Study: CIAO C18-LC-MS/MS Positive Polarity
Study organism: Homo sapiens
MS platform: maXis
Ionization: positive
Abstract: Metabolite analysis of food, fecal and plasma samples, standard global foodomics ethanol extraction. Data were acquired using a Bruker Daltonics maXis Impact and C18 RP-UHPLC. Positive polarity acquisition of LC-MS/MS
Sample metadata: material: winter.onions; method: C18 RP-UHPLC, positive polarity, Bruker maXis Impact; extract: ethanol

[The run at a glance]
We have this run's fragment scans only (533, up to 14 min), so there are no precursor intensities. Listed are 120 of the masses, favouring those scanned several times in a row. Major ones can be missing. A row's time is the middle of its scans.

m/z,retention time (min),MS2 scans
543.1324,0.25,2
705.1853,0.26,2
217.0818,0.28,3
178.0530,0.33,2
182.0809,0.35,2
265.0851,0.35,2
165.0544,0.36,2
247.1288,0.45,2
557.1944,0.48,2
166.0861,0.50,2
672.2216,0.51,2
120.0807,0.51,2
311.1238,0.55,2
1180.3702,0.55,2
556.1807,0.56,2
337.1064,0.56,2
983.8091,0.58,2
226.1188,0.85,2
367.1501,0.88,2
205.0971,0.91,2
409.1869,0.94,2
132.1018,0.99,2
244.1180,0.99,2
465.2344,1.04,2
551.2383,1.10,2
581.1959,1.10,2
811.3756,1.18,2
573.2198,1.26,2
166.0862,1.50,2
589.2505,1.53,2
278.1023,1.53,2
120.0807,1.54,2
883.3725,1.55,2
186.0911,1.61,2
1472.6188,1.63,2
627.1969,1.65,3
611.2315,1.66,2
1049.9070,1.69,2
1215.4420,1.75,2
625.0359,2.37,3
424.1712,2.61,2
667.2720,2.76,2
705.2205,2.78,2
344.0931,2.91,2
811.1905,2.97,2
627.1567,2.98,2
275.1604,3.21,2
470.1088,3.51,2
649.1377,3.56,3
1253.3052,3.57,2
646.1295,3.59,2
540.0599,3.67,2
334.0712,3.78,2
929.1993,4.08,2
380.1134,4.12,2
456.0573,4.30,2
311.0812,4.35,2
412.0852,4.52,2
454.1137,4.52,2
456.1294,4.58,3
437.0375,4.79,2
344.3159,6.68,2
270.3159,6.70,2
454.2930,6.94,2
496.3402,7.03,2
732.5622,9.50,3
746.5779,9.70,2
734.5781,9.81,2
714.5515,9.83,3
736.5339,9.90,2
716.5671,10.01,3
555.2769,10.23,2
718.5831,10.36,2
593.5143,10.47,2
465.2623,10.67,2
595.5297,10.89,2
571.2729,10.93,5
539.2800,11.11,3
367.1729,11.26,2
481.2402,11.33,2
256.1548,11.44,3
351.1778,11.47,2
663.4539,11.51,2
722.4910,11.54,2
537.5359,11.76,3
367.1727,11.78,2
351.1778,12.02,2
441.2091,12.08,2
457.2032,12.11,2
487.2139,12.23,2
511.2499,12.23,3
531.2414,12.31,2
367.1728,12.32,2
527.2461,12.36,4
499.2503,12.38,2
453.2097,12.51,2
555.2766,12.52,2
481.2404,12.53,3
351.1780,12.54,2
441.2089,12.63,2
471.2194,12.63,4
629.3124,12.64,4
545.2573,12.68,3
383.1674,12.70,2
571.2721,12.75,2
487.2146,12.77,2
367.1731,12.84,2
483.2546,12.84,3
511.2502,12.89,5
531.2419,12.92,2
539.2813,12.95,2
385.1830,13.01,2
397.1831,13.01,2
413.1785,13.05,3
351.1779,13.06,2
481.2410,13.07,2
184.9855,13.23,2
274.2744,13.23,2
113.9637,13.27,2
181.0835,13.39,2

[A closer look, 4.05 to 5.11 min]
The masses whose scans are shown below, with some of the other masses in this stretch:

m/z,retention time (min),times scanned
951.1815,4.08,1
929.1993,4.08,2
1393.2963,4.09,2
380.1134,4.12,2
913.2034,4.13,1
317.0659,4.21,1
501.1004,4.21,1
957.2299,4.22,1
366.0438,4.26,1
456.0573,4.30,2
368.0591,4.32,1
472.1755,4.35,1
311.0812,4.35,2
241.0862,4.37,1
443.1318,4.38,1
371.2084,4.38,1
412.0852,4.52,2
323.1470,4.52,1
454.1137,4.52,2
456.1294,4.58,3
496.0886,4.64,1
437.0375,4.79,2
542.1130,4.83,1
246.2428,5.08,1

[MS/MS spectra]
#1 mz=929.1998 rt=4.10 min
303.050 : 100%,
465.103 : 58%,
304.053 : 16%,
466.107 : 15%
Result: Composition C42H41O24+; not identified further. (p = 0.98). Likely class: Flavonoids.
Peak assignments: 303.050 C15H11O7+; 465.103 C21H21O12+

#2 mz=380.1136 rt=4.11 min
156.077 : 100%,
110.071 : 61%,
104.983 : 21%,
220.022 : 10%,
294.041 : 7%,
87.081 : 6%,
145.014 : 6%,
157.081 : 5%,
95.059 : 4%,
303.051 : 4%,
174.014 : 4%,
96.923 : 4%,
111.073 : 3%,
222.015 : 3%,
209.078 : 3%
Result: Fragments with one fitting formula: 156.077 C6H10N3O2+, 110.071 C5H8N3+, 87.081 C5H11O+.

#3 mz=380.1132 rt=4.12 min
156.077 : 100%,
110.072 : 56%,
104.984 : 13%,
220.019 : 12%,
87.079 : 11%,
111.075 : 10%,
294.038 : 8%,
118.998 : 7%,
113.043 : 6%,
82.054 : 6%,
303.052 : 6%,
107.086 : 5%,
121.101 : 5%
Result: Fragments with one fitting formula: 156.077 C6H10N3O2+, 121.101 C9H13+.

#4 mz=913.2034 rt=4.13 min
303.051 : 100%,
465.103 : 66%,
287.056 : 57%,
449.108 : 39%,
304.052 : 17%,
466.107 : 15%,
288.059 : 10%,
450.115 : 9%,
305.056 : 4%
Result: Ion formula probably C42H41O23+. (p = 0.69).
Peak assignments: 287.056 C15H11O6+; 303.051 C15H11O7+; 449.108 C21H21O11+; 465.103 C21H21O12+

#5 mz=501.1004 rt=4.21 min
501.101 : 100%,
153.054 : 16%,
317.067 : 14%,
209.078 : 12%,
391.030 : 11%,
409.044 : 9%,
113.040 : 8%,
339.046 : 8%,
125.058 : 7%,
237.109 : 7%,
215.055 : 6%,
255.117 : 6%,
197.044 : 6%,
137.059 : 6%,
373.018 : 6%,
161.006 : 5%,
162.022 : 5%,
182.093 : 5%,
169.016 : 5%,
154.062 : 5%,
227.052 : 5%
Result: Ion formula probably C22H22NaO12+. (p = 0.85).
Peak assignments: 125.058 C5H10NaO2+; 137.059 C8H9O2+; 153.054 C8H9O3+; 154.062 C8H10O3+•; 161.006 C3H6NaO6+; 197.044 C9H9O5+; 209.078 C9H14NaO4+; 215.055 C9H11O6+; 227.052 C8H12NaO6+; 339.046 C16H12NaO7+ (C6H10O5 lost); 373.018 C17H9O10+; 391.030 C17H11O11+ (C5H11NaO lost); 501.101 precursor

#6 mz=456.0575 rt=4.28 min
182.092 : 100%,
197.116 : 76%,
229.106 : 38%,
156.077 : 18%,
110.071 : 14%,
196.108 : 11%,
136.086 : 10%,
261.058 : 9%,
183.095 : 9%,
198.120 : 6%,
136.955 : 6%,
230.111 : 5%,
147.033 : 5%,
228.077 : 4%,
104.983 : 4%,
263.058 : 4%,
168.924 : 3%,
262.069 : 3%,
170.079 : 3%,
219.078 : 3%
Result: Fragments with one fitting formula: 156.077 C6H10N3O2+, 110.071 C5H8N3+.

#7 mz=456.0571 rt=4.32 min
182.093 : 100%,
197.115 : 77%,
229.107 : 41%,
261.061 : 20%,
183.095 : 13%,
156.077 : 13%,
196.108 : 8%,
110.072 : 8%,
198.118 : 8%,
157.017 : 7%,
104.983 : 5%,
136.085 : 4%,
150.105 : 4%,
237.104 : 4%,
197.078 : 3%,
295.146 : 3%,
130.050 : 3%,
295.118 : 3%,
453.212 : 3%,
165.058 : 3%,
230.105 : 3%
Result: Fragments with one fitting formula: 156.077 C6H10N3O2+, 110.072 C5H8N3+.

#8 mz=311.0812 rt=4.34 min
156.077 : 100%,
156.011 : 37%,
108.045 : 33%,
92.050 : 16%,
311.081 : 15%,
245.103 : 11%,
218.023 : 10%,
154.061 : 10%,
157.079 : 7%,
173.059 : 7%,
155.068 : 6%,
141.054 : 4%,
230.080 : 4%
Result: Likely Sulfadimethoxine, COc1cc(NS(=O)(=O)c2ccc(N)cc2)nc(OC)n1 (C12H14N4O4S, [M+H]+). (p = 0.79). Likely class: Benzene and substituted derivatives.
Chance of each structure for C12H14N4O4S [M+H]+: Sulfadimethoxine, COc1cc(NS(=O)(=O)c2ccc(N)cc2)nc(OC)n1 (0.79); sulphamoprine, COc1cc(OC)nc(NS(=O)(=O)c2ccc(N)cc2)n1 (0.09); Sulfadoxine, COc1ncnc(NS(=O)(=O)c2ccc(N)cc2)c1OC (0.05); other (0.07)
Peak assignments: 92.050 C6H6N+; 108.045 C6H6NO+; 141.054 C7H9O3+ (C5H6N4OS lost); 154.061 C6H8N3O2+ (C6H7NO2S lost); 156.011 C6H6NO2S+ (C6H9N3O2 lost); 156.077 C6H10N3O2+ (C6H5NO2S lost); 218.023 C6H8N3O4S+ (C6H7N lost); 245.103 C12H13N4O2+ (H2O2S lost); 311.081 precursor

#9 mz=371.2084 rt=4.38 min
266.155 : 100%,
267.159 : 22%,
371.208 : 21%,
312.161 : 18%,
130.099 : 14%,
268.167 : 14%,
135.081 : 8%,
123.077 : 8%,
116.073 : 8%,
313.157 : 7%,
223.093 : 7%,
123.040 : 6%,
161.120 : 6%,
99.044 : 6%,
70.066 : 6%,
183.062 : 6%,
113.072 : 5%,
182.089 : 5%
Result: Fragments with one fitting formula: 135.081 C9H11O+, 99.044 C5H7O2+. Tentative formulas, best first: C18H32N2O4P+ 0.14.

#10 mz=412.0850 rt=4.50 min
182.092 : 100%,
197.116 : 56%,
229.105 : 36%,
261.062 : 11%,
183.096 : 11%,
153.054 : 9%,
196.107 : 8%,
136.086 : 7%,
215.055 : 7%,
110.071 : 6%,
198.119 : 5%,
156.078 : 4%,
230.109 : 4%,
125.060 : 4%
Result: Fragments with one fitting formula: 136.086 C7H10N3+, 110.071 C5H8N3+.

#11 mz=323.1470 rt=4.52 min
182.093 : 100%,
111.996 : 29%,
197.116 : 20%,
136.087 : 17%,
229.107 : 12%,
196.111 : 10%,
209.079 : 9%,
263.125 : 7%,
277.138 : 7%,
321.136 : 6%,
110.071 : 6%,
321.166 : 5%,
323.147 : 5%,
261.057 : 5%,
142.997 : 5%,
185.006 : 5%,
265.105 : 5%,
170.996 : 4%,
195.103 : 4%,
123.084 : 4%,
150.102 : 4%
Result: Fragments with one fitting formula: 136.087 C7H10N3+, 110.071 C5H8N3+.

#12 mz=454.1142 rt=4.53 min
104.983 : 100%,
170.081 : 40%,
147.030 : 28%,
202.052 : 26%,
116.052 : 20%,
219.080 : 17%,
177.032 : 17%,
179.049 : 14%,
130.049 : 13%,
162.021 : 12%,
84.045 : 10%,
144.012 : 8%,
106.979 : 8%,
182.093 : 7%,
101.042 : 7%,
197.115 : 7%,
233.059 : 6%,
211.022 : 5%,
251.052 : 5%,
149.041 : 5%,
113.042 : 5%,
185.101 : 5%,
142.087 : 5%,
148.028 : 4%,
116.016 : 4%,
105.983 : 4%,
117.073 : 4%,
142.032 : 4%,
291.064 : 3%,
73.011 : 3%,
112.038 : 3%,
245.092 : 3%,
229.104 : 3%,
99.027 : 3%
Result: Fragments with one fitting formula: 170.081 C8H12NO3+, 130.049 C5H8NO3+.

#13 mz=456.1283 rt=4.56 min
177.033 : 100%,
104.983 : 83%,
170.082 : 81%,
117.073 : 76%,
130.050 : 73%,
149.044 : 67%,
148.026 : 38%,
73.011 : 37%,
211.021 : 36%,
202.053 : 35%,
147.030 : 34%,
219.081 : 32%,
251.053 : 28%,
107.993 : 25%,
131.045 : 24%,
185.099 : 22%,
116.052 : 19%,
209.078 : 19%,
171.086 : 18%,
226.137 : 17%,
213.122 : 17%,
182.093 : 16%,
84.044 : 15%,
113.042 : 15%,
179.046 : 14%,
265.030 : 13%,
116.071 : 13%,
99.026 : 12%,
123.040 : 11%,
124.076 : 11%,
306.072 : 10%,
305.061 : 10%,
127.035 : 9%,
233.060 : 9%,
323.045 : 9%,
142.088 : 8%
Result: Fragments with one fitting formula: 149.044 C5H9O5+, 130.050 C5H8NO3+, 116.071 C5H10NO2+, 84.044 C4H6NO+.

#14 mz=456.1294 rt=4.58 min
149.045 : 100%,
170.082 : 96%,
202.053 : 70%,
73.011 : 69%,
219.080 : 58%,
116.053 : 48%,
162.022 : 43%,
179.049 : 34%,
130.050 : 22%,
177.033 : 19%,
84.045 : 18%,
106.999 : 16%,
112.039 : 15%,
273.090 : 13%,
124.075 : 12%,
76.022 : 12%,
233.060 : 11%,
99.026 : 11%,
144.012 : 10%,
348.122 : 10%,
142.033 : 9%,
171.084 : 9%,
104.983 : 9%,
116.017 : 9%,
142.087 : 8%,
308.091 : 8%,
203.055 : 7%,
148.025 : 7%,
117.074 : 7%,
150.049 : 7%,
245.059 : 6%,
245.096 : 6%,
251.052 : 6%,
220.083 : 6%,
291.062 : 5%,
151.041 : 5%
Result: Ion formula probably C16H30N3O6S3+. (p = 0.69). Likely class: Carboxylic acids and derivatives.
Peak assignments: 73.011 C3H5S+; 76.022 C2H6NS+; 84.045 C4H6NO+; 99.026 C5H7S+; 104.983 C3H5S2+; 106.999 C3H7S2+; 112.039 C5H6NO2+; 116.017 C4H6NOS+; 116.053 C5H10NS+; 117.074 C6H13S+; 124.075 C7H10NO+; 130.050 C5H8NO3+; 142.033 C6H8NOS+; 142.087 C7H12NO2+; 144.012 C5H6NO2S+; 148.025 C5H10NS2+; 162.022 C5H8NO3S+; 170.082 C8H12NO3+; 202.053 C8H12NO3S+; 245.059 C9H13N2O4S+; 245.096 C10H17N2O3S+; 251.052 C8H15N2O3S2+; 273.090 C11H17N2O4S+ (C5H13NO2S2 lost); 291.062 C14H15N2OS2+; 308.091 C10H18N3O6S+ (C6H12S2 lost); 348.122 C13H22N3O6S+ (C3H8S2 lost)

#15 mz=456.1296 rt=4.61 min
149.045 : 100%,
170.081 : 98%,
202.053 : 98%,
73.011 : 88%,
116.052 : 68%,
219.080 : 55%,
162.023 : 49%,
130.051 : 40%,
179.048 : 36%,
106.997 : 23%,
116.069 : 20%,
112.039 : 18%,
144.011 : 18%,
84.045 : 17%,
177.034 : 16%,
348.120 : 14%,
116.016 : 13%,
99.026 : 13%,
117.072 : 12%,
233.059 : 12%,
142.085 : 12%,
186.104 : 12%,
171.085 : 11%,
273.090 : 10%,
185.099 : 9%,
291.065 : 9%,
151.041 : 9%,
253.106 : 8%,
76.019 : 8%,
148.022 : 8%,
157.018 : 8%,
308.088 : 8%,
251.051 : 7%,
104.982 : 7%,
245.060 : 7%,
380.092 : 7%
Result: Ion formula probably C16H30N3O6S3+. (p = 0.69). Likely class: Carboxylic acids and derivatives.
Peak assignments: 73.011 C3H5S+; 84.045 C4H6NO+; 99.026 C5H7S+; 112.039 C5H6NO2+; 116.016 C4H6NOS+; 116.052 C5H10NS+; 117.072 C6H13S+; 130.051 C5H8NO3+; 144.011 C5H6NO2S+; 148.022 C8H6NS+; 170.081 C8H12NO3+; 185.099 C10H17OS+; 186.104 C13H14O+•; 202.053 C8H12NO3S+; 251.051 C8H15N2O3S2+; 273.090 C11H17N2O4S+ (C5H13NO2S2 lost); 308.088 C14H18N3OS2+

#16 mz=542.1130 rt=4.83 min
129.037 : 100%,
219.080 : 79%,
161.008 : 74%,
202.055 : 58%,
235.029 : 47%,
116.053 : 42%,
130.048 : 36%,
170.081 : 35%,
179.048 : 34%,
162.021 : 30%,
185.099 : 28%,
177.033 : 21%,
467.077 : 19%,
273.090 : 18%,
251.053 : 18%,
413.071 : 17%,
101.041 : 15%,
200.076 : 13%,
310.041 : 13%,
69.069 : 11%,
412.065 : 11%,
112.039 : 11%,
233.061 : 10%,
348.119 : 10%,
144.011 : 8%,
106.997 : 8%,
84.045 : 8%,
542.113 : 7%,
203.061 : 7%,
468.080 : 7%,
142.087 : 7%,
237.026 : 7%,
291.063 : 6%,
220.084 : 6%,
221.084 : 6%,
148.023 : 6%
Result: Neutral losses: C5H7NO3 to 413.071. Fragments with one fitting formula: 170.081 C8H12NO3+, 84.045 C4H6NO+, 69.069 C5H9+.

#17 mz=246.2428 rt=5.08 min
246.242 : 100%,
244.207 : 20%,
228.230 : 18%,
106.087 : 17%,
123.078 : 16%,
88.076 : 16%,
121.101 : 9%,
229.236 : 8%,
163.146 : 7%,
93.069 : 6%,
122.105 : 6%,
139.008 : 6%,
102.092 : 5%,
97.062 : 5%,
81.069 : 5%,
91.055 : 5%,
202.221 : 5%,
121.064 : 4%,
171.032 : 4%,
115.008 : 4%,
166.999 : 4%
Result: Ion formula probably C14H32NO2+.

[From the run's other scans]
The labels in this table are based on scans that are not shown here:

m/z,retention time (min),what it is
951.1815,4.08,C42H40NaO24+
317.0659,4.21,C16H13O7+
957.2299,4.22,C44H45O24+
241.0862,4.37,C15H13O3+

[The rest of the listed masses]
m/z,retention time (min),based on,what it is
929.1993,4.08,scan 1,C42H41O24+
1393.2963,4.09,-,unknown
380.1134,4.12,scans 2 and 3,unknown
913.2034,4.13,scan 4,tentatively C42H41O23+
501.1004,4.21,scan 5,tentatively C22H22NaO12+
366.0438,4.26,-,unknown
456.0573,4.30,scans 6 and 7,unknown
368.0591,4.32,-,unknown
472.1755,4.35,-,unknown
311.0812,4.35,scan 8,"likely Sulfadimethoxine, C12H14N4O4S [M+H]+, often an added standard"
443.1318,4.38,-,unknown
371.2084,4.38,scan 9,unknown
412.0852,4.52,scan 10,unknown
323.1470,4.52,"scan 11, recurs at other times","unknown (perhaps background, or a peak's tail)"
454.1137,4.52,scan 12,unknown
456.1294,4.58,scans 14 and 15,tentatively C16H30N3O6S3+
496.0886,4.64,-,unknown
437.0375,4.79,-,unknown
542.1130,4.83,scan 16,unknown
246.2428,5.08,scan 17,tentatively C14H32NO2+